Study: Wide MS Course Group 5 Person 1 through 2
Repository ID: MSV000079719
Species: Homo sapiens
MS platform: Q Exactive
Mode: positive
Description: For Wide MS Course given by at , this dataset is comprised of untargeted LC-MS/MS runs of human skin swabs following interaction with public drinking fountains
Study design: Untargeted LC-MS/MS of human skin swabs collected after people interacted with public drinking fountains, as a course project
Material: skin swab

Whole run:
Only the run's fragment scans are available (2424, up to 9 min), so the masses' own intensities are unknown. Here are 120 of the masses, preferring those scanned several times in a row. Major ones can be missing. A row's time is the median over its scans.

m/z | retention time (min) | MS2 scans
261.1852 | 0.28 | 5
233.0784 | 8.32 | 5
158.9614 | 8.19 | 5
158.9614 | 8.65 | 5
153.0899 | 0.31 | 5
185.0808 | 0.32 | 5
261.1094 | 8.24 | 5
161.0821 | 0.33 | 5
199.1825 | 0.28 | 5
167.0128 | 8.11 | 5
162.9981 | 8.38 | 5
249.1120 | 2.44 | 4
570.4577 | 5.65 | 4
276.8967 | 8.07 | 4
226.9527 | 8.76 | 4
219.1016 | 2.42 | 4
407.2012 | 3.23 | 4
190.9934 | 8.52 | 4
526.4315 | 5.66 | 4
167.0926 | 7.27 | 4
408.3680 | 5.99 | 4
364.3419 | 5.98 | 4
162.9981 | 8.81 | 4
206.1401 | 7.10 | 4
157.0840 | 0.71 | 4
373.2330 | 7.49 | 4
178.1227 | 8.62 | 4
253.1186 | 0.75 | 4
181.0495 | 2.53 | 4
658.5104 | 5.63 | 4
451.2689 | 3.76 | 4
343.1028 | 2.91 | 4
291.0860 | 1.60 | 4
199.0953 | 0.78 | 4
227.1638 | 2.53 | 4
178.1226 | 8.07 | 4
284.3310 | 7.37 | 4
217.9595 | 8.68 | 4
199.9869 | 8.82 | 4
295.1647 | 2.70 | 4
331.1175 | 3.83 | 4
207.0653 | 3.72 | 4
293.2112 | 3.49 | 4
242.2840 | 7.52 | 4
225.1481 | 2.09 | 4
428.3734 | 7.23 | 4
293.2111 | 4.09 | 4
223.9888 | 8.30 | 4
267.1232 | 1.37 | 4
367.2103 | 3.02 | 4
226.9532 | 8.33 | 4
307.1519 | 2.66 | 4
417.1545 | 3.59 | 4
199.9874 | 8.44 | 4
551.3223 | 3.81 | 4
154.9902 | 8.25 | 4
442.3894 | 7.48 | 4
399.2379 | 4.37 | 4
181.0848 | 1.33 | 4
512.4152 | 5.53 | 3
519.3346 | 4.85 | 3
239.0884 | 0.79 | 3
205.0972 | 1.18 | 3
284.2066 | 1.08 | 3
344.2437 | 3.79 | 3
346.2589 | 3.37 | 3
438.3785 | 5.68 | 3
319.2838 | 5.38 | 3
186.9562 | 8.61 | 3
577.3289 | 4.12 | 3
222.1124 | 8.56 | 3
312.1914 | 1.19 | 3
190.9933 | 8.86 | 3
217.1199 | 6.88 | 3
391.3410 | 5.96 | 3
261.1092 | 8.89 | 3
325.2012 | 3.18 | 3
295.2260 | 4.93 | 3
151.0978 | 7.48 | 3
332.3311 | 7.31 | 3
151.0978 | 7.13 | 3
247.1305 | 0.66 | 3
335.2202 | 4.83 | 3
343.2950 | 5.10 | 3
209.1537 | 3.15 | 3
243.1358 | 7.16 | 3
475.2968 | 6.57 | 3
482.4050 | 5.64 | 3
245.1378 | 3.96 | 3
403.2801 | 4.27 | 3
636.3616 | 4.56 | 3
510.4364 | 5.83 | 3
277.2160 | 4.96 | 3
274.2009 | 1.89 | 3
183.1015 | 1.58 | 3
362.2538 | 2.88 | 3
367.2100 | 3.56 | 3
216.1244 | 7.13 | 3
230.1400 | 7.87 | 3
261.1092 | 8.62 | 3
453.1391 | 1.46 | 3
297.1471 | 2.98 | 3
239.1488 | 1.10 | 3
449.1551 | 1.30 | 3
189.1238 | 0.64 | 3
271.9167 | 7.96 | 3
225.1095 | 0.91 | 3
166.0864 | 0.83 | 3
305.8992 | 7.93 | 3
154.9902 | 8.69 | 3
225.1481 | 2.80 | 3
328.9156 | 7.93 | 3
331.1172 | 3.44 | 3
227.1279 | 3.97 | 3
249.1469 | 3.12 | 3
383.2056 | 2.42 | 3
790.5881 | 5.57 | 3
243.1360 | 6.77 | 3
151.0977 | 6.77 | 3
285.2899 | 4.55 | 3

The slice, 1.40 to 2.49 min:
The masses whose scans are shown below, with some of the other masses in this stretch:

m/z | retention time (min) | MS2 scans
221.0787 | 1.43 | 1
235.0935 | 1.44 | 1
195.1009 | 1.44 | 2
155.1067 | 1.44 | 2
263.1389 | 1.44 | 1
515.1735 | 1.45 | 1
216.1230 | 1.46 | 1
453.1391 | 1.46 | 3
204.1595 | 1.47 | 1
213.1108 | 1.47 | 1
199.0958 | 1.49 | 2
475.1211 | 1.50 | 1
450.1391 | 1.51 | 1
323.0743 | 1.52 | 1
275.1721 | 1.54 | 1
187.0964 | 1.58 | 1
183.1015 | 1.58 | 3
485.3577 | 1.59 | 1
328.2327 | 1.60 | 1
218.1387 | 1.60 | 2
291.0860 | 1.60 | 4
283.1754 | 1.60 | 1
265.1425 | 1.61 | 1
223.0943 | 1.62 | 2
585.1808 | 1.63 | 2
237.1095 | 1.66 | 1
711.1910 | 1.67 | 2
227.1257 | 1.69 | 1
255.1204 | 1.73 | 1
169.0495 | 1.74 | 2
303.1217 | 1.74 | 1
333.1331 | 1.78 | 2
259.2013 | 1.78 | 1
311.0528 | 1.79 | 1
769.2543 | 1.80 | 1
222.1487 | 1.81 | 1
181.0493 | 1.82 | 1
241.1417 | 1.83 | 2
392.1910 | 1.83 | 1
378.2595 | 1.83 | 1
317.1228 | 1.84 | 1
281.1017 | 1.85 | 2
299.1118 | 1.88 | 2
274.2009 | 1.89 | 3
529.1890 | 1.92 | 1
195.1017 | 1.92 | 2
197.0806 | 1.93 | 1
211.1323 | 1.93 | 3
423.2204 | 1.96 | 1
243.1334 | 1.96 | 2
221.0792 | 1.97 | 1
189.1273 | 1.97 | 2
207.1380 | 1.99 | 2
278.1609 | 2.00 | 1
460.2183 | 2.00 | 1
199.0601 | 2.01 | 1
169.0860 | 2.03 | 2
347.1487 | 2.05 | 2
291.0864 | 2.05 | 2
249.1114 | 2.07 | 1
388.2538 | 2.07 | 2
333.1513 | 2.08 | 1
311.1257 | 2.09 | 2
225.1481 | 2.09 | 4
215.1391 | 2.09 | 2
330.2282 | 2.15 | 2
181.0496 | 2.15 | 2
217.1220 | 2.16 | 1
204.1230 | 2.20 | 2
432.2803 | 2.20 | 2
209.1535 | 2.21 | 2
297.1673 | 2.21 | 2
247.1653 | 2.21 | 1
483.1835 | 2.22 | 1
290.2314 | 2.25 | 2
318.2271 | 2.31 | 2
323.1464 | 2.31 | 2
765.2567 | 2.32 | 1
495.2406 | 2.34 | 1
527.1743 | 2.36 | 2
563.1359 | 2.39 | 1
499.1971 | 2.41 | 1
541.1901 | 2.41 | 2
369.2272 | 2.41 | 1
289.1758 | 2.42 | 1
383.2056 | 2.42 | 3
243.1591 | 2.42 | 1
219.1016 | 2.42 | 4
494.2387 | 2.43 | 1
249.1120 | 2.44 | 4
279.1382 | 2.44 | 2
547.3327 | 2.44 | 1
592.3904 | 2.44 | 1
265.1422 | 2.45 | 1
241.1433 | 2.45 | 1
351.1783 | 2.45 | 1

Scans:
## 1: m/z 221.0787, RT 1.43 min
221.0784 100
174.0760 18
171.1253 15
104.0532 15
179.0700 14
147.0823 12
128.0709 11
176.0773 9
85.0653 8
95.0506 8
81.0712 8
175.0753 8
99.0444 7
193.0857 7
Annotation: Ion formula C10H14NaO4+; adduct and structure open. Another ion of the same compound would help confirm this.

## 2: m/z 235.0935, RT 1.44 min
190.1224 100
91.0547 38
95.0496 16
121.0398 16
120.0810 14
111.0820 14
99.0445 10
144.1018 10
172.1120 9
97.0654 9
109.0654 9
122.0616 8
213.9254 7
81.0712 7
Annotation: Fragments with one fitting formula: 109.0654 C7H9O+, 99.0445 C5H7O2+, 97.0654 C6H9O+, 95.0496 C6H7O+, 91.0547 C7H7+.

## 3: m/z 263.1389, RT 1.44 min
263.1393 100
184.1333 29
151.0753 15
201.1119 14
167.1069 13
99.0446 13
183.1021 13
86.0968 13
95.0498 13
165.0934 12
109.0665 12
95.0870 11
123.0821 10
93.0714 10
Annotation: Best ion formula, uncertain: C14H19N2O3+.

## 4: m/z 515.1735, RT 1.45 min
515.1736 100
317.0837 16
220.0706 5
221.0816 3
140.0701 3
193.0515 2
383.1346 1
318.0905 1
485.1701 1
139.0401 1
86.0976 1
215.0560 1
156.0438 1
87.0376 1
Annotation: C21H32NaO13+; most likely C21H32O13 as [M+Na]+. No structure assigned. Class: Organooxygen compounds.
Peak formulas, by exact mass: 215.0560 C9H11O6+ | 220.0706 C10H13NaO4+• | 221.0816 C12H13O4+ | 317.0837 C11H18NaO9+ | 383.1346 C18H23O9+ | 515.1736 C21H32NaO13+ (precursor)

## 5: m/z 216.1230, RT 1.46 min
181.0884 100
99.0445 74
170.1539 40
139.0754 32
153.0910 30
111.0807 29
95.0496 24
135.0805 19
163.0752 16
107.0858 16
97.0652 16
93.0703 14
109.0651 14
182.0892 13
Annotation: C10H18NO4+; most likely C10H14O4 as [M+NH4]+. No structure assigned.
Possible structures for C10H14O4 [M+NH4]+ (probability): 1-(2-methyl-5-oxooxolan-2-yl)pentane-1,4-dione, CC(=O)CCC(=O)C1(C)CCC(=O)O1: 23% | CC1C2OC3(C)CC(=O)C1CC3(O)O2: 3% | none of these: 74%
Peak formulas, by exact mass: 93.0703 C7H9+ | 95.0496 C6H7O+ | 97.0652 C6H9O+ | 99.0445 C5H7O2+ | 107.0858 C8H11+ | 109.0651 C7H9O+ | 111.0807 C7H11O+ | 135.0805 C9H11O+ | 139.0754 C8H11O2+ (loss of C2H7NO2) | 153.0910 C9H13O2+ (loss of CH5NO2) | 163.0752 C10H11O2+ (loss of 2 H2O + NH3)

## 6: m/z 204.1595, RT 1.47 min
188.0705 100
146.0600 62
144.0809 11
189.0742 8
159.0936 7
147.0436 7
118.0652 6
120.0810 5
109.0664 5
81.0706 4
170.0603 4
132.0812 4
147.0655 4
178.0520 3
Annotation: Best ion formula, uncertain: C10H22NO3+. The call may need more than this one scan. Much of the strong signal is not assigned to this ion.

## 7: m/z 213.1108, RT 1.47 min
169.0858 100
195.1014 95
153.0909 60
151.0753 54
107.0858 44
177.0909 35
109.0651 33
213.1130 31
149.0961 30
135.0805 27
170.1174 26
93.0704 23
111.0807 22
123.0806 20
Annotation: Precursor loses H2O to 195.1014, 2 H2O to 177.0909, C2H4O2 to 153.0909, CH2O2 + H2O to 149.0961. Fragments with one fitting formula: 149.0961 C10H13O+, 135.0805 C9H11O+, 111.0807 C7H11O+, 109.0651 C7H9O+, 107.0858 C8H11+, 93.0704 C7H9+.

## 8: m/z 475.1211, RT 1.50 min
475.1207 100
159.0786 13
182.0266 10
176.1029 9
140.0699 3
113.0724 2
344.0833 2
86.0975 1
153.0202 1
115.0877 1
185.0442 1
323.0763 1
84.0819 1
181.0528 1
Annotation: Ion formula C21H24NaO11+; adduct and structure open. Another ion of the same compound would help confirm this.

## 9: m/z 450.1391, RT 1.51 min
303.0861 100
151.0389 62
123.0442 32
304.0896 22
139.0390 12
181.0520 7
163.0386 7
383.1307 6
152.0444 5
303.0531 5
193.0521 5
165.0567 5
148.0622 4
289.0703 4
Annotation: Best ion formula, uncertain: C21H24NO10+.
Peak formulas, by exact mass: 123.0442 C7H7O2+ | 139.0390 C7H7O3+ | 151.0389 C8H7O3+ | 163.0386 C9H7O3+ | 289.0703 C15H13O6+ | 303.0861 C16H15O6+

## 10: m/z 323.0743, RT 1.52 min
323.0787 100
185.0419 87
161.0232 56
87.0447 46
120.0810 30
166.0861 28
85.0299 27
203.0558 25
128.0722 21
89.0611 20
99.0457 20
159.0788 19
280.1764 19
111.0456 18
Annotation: Fragments with one fitting formula: 120.0810 C8H10N+, 87.0447 C4H7O2+.

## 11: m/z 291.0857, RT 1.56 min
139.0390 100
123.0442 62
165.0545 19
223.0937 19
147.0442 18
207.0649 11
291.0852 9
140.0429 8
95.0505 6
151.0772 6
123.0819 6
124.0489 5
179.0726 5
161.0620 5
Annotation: [M+H]+ of C15H14O6; best candidate, uncertain: epicatechin, Oc1cc(O)c2c(c1)OC(c1ccc(O)c(O)c1)C(O)C2. This scan alone may not settle the call.
Possible structures for C15H14O6 [M+H]+ (probability): epicatechin, Oc1cc(O)c2c(c1)OC(c1ccc(O)c(O)c1)C(O)C2: 56% | Oc1cc(O)c(CC2OC2c2ccc(O)c(O)c2)c(O)c1: 3% | 2-(2,3-dihydroxyphenyl)-3,4-dihydro-2H-chromene-3,5,7-triol, Oc1cc(O)c2c(c1)OC(c1cccc(O)c1O)C(O)C2: 3% | none of these: 38%
Peak formulas, by exact mass: 123.0442 C7H7O2+ | 139.0390 C7H7O3+ | 147.0442 C9H7O2+ | 165.0545 C9H9O3+ | 207.0649 C11H11O4+ (loss of C4H4O2) | 291.0852 C15H15O6+ (precursor)

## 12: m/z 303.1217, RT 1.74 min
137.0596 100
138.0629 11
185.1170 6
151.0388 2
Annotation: C17H19O5+; most likely C17H18O5 as [M+H]+. No structure assigned. This scan alone may not settle the call.
Peak formulas, by exact mass: 137.0596 C8H9O2+

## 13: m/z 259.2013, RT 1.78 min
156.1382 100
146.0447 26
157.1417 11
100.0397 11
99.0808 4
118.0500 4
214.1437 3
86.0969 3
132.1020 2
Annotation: Best ion formula, uncertain: C13H27N2O3+.
Possible structures for C13H26N2O3 [M+H]+ (probability): 2-[3-(hexanoylamino)propyl-dimethylazaniumyl]acetate, CCCCCC(=O)NCCC[N+](C)(C)CC(=O)[O-]: 44% | none of these: 56%
Peak formulas, by exact mass: 99.0808 C6H11O+ | 100.0397 C4H6NO2+ | 156.1382 C9H18NO+

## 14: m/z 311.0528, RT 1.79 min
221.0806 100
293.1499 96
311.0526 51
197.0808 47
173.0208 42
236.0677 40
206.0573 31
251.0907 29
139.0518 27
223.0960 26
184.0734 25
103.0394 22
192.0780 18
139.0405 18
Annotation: Ion formula C15H12NaO6+; adduct and structure open. Another ion of the same compound would help confirm this.

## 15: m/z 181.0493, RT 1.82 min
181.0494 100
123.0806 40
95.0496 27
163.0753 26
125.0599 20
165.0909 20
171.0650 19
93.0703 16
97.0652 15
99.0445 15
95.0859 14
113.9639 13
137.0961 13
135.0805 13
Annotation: Ion formula C9H9O4+; adduct and structure open.

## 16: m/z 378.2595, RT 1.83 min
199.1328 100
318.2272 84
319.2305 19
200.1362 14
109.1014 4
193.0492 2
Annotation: Tentative formulas, best first: C17H36N3O6+ 0.21.

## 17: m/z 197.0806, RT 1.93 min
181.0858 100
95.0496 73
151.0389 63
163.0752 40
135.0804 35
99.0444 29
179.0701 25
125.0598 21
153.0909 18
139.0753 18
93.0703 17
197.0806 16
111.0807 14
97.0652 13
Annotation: Ion formula C10H13O4+; adduct and structure open.
Peak formulas, by exact mass: 93.0703 C7H9+ | 95.0496 C6H7O+ | 97.0652 C6H9O+ | 99.0444 C5H7O2+ (loss of C5H6O2) | 111.0807 C7H11O+ (loss of C3H2O3) | 125.0598 C7H9O2+ (loss of C3H4O2) | 135.0804 C9H11O+ (loss of CH2O3) | 139.0753 C8H11O2+ (loss of C2H2O2) | 151.0389 C8H7O3+ (loss of C2H6O) | 153.0909 C9H13O2+ (loss of CO2) | 179.0701 C10H11O3+ (loss of H2O) | 197.0806 C10H13O4+ (precursor)

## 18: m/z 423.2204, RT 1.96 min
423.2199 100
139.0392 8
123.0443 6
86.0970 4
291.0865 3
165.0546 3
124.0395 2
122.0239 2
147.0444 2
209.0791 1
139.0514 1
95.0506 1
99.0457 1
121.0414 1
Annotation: Fragments with one fitting formula: 139.0392 C7H7O3+, 124.0395 C6H6NO2+, 123.0443 C7H7O2+, 86.0970 C5H12N+.

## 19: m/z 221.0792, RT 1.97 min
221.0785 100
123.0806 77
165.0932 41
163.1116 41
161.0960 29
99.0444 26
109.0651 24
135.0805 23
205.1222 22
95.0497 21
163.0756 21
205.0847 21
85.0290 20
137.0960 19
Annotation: C10H14NaO4+; most likely C10H14O4 as [M+Na]+. No structure assigned.
Possible structures for C10H14O4 [M+Na]+ (probability): Guaifenesin, COc1ccccc1OCC(O)CO: 8% | Stagonolide d, CC1OC(=O)CCC(O)C=CC2OC12: 5% | none of these: 87%
Peak formulas, by exact mass: 85.0290 C4H5O2+ | 95.0497 C6H7O+ | 99.0444 C5H7O2+ | 109.0651 C7H9O+ | 135.0805 C9H11O+ (loss of CH3NaO3) | 137.0960 C9H13O+ (loss of CHNaO3) | 163.0756 C10H11O2+ | 221.0785 C10H14NaO4+ (precursor)

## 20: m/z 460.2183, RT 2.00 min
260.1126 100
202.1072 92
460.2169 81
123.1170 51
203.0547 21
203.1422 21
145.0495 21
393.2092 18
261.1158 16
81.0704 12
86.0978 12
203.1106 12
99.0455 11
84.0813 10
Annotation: Fragments with one fitting formula: 123.1170 C9H15+, 84.0813 C5H10N+, 81.0704 C6H9+.

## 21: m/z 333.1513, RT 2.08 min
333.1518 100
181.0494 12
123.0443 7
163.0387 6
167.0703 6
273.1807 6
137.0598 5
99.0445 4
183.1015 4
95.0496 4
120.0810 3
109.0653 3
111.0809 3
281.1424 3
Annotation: Fragments with one fitting formula: 123.0443 C7H7O2+, 120.0810 C8H10N+, 111.0809 C7H11O+, 109.0653 C7H9O+, 99.0445 C5H7O2+, 95.0496 C6H7O+.

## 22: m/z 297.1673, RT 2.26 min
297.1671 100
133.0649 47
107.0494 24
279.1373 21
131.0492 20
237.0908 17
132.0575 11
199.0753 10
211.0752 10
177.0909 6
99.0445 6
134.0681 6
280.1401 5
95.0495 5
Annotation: Fragments with one fitting formula: 99.0445 C5H7O2+, 95.0495 C6H7O+.

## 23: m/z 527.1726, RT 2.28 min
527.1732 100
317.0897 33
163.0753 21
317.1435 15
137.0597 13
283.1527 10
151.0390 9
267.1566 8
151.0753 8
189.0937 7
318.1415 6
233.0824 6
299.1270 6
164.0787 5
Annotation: Best ion formula, uncertain: C24H31O13+. This scan alone may not settle the call.

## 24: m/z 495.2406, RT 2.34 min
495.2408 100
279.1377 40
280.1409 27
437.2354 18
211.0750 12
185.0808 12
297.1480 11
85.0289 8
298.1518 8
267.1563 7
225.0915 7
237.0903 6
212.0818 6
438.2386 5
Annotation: Fragments with one fitting formula: 85.0289 C4H5O2+.

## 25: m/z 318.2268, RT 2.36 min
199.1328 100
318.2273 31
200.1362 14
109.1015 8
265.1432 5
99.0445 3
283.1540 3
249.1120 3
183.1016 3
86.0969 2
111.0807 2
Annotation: Fragments with one fitting formula: 109.1015 C8H13+. Tentative formulas, best first: C16H32NO5+ 0.35.

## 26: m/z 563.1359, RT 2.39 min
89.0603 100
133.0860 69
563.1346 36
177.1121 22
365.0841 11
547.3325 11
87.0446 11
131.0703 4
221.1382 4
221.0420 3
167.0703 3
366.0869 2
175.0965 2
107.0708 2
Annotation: [M+Na]+ of C24H28O14; a weak lead is COc1cc(C(=O)OCC2OC(Oc3c(OC)cc(C(=O)O)cc3OC)C(O)C(O)C2O)cc(OC)c1O or something close to it. Class: Tannins.
Possible structures for C24H28O14 [M+Na]+ (probability): COc1cc(C(=O)OCC2OC(Oc3c(OC)cc(C(=O)O)cc3OC)C(O)C(O)C2O)cc(OC)c1O: 41% | COc1cc(C(=O)OCC2OC(OC(=O)c3cc(OC)c(O)c(OC)c3)C(O)C(O)C2O)cc(OC)c1O: 12% | none of these: 47%
Peak formulas, by exact mass: 87.0446 C4H7O2+ | 89.0603 C4H9O2+ | 131.0703 C6H11O3+ | 133.0860 C6H13O3+ | 177.1121 C8H17O4+ | 365.0841 C15H18NaO9+ | 563.1346 C24H28NaO14+ (precursor)

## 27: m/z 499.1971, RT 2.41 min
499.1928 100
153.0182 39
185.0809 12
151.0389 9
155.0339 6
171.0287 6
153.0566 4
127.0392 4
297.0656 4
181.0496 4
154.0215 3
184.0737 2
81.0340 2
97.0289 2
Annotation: Fragments with one fitting formula: 127.0392 C6H7O3+, 97.0289 C5H5O2+, 81.0340 C5H5O+.

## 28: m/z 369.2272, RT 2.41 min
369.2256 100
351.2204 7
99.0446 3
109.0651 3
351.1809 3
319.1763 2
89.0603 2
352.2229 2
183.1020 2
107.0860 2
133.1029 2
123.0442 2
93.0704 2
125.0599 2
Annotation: Best ion formula, uncertain: C20H33O6+. Possibly formed in the source.
Peak formulas, by exact mass: 89.0603 C4H9O2+ | 93.0704 C7H9+ | 99.0446 C5H7O2+ | 107.0860 C8H11+ | 109.0651 C7H9O+ | 123.0442 C7H7O2+ | 125.0599 C7H9O2+ | 183.1020 C10H15O3+ | 369.2256 C20H33O6+ (precursor)

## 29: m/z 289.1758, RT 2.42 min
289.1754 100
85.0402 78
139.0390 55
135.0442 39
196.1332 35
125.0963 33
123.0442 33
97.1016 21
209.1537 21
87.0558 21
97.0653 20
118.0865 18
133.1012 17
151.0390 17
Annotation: Fragments with one fitting formula: 139.0390 C7H7O3+, 133.1012 C10H13+, 125.0963 C8H13O+, 123.0442 C7H7O2+, 118.0865 C5H12NO2+, 97.1016 C7H13+, 97.0653 C6H9O+, 87.0558 C3H7N2O+, 85.0402 C3H5N2O+.

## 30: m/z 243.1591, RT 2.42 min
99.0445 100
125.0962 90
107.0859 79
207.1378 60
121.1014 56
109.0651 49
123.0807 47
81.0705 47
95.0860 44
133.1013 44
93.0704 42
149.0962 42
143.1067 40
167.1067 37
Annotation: C13H23O4+; most likely C13H22O4 as [M+H]+. No structure assigned.
Peak formulas, by exact mass: 81.0705 C6H9+ | 93.0704 C7H9+ | 95.0860 C7H11+ | 99.0445 C5H7O2+ | 107.0859 C8H11+ | 109.0651 C7H9O+ | 121.1014 C9H13+ | 125.0962 C8H13O+ | 133.1013 C10H13+ | 143.1067 C8H15O2+ | 149.0962 C10H13O+ | 167.1067 C10H15O2+ (loss of C3H8O2) | 207.1378 C13H19O2+ (loss of 2 H2O)

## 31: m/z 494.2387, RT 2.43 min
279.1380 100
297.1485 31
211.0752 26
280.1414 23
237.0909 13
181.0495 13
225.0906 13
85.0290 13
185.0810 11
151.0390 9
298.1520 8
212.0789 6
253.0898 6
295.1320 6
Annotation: C25H36NO9+; most likely C25H32O9 as [M+NH4]+. No structure assigned.

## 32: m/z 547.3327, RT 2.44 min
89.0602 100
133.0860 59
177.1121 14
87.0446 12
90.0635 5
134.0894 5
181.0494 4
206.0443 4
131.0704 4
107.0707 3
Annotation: [M+H]+ of C24H50O13, probably dodecaethylene glycol, OCCOCCOCCOCCOCCOCCOCCOCCOCCOCCOCCOCCO. Class: Organooxygen compounds.
Possible structures for C24H50O13 [M+H]+ (probability): dodecaethylene glycol, OCCOCCOCCOCCOCCOCCOCCOCCOCCOCCOCCOCCO: 83% | none of these: 17%
Peak formulas, by exact mass: 87.0446 C4H7O2+ | 89.0602 C4H9O2+ (piece *CCOCCO) | 133.0860 C6H13O3+ (piece *CCOCCOCCO) | 177.1121 C8H17O4+ (piece *CCOCCOCCOCCO) | 181.0494 C9H9O4+

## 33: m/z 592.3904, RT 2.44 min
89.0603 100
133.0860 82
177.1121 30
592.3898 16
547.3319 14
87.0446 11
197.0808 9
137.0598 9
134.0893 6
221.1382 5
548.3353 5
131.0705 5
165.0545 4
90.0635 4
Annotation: C26H58NO13+; most likely C26H54O13 as [M+NH4]+. No structure assigned. Class: Organooxygen compounds.
Possible structures for C26H54O13 [M+NH4]+ (probability): CCOCCOCCOCCOCCOCCOCCOCCOCCOCCOCCOCCOCCO: 43% | OCCOCCOCCOCCOCCOCCCCOCCOCCOCCOCCOCCOCCO: 5% | none of these: 52%
Peak formulas, by exact mass: 87.0446 C4H7O2+ | 89.0603 C4H9O2+ | 131.0705 C6H11O3+ | 133.0860 C6H13O3+ | 137.0598 C8H9O2+ | 165.0545 C9H9O3+ | 177.1121 C8H17O4+ | 197.0808 C10H13O4+ | 221.1382 C10H21O5+ | 547.3319 C24H51O13+ (loss of C2H7N) | 592.3898 C26H58NO13+ (precursor)

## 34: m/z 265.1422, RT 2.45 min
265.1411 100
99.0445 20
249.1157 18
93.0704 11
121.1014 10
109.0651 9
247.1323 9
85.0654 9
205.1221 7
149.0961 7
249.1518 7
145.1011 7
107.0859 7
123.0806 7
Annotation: Best ion formula, uncertain: C13H22NaO4+. Another ion of the same compound would help confirm this.
Peak formulas, by exact mass: 85.0654 C5H9O+ | 93.0704 C7H9+ | 99.0445 C5H7O2+ | 107.0859 C8H11+ | 109.0651 C7H9O+ | 121.1014 C9H13+ | 145.1011 C11H13+ | 149.0961 C10H13O+ | 205.1221 C13H17O2+ | 265.1411 C13H22NaO4+ (precursor)

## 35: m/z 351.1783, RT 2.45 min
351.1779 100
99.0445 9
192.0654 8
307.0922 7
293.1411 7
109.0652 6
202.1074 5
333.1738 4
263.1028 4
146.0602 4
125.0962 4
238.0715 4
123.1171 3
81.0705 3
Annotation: Fragments with one fitting formula: 125.0962 C8H13O+, 123.1171 C9H15+, 109.0652 C7H9O+, 99.0445 C5H7O2+, 81.0705 C6H9+.

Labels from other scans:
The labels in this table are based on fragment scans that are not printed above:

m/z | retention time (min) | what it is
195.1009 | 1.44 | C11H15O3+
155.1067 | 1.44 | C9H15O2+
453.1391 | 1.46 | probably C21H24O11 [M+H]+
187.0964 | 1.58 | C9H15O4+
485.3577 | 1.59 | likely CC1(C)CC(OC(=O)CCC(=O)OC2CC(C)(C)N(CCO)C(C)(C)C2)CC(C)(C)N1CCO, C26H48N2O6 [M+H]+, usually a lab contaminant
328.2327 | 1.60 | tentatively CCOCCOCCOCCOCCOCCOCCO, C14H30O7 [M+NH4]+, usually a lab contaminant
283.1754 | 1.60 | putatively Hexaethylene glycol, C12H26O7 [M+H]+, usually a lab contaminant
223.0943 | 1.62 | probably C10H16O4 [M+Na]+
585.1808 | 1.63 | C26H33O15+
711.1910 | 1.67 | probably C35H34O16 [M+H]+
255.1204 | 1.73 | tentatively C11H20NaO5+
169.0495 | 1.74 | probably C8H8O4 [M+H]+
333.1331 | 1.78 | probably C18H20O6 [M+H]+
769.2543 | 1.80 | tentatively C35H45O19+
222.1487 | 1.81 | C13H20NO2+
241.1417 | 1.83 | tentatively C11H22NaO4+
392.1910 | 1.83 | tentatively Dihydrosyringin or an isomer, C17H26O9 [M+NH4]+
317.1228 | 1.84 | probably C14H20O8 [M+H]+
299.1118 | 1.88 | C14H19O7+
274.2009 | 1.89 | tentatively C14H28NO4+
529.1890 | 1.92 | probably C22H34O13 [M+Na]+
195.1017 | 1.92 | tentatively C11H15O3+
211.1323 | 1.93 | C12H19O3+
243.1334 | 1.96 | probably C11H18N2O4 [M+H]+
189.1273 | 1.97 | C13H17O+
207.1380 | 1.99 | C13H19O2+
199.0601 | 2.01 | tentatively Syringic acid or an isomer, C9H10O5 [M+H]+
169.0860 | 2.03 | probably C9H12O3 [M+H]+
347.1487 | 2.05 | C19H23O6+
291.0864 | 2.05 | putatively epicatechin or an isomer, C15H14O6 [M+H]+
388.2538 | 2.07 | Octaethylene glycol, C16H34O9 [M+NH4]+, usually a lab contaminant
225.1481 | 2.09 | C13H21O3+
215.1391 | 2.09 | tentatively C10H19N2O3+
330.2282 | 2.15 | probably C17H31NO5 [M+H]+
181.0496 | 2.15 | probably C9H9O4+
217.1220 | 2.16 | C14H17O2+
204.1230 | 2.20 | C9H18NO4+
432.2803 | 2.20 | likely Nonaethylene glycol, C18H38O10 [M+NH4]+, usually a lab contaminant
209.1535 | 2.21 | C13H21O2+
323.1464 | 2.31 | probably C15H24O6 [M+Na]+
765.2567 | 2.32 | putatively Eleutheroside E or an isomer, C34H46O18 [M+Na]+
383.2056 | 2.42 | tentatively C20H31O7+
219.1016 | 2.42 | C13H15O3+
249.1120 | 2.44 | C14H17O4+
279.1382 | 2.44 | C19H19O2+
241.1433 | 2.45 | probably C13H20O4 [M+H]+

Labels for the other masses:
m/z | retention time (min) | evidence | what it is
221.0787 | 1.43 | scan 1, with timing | probably [M+Na]+ of the molecule that gives 216.1230 (C10H14O4)
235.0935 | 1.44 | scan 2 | unknown
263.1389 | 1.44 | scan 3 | tentatively C14H19N2O3+
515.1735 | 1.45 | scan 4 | probably C21H32O13 [M+Na]+
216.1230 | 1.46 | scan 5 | probably C10H14O4 [M+NH4]+
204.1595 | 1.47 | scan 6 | tentatively C10H22NO3+ (the spectrum may be mixed)
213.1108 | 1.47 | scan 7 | unknown
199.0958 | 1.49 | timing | probably [M+H]+ of the molecule that gives 216.1230 (C10H14O4)
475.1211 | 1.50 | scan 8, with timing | probably [M+Na]+ of the molecule that gives 453.1391 (C21H24O11)
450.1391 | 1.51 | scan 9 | tentatively C21H24NO10+
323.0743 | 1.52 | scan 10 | unknown
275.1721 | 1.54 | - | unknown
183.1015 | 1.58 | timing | probably [M+H-H2O]+ of the molecule that gives 223.0943 (C10H16O4)
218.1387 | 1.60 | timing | probably [M+NH4]+ of the molecule that gives 223.0943 (C10H16O4)
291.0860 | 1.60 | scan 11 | tentatively epicatechin, C15H14O6 [M+H]+
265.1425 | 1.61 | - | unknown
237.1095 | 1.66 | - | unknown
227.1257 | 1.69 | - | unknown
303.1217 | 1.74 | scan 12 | probably C17H18O5 [M+H]+
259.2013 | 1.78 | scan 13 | tentatively C13H27N2O3+
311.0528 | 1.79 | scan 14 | probably C15H12NaO6+
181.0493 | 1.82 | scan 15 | probably C9H9O4+
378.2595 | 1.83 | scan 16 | unknown
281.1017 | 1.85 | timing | probably [M+H-2H2O]+ of the molecule that gives 317.1228 (C14H20O8)
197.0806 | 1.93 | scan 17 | C10H13O4+
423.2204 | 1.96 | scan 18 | unknown
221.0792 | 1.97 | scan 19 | probably C10H14O4 [M+Na]+
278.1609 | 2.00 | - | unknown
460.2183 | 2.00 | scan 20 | unknown
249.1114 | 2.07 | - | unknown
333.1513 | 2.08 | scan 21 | unknown
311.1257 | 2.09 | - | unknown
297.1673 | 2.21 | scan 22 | unknown
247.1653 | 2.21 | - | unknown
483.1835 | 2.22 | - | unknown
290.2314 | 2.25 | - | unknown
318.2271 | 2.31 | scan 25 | unknown
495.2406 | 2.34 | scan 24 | unknown
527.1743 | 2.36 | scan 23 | tentatively C24H31O13+
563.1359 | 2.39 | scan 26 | tentatively COc1cc(C(=O)OCC2OC(Oc3c(OC)cc(C(=O)O)cc3OC)C(O)C(O)C2O)cc(OC)c1O or an isomer, C24H28O14 [M+Na]+
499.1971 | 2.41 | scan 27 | unknown
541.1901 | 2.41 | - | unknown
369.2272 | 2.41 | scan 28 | tentatively C20H33O6+
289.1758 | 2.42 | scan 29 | unknown
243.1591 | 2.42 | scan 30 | probably C13H22O4 [M+H]+
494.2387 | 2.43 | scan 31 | probably C25H32O9 [M+NH4]+
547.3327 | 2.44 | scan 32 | likely dodecaethylene glycol, C24H50O13 [M+H]+, usually a lab contaminant
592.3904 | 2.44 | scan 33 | probably C26H54O13 [M+NH4]+, in a PEG-type series, so probably a contaminant
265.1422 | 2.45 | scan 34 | tentatively C13H22NaO4+
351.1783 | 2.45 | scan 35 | unknown

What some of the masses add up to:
- At 1.46 min, 3 masses probably come from one molecule, C10H14O4: 216.1230 [M+NH4]+, 199.0958 [M+H]+ and 221.0787 [M+Na]+.
- At 1.46 min, 2 masses probably come from one molecule, C21H24O11: 453.1391 [M+H]+ and 475.1211 [M+Na]+.
- At 1.62 min, 3 masses probably come from one molecule, C10H16O4: 223.0943 [M+Na]+, 218.1387 [M+NH4]+ and 183.1015 [M+H-H2O]+.
- At 1.84 min, 2 masses probably come from one molecule, C14H20O8: 317.1228 [M+H]+ and 281.1017 [M+H-2H2O]+.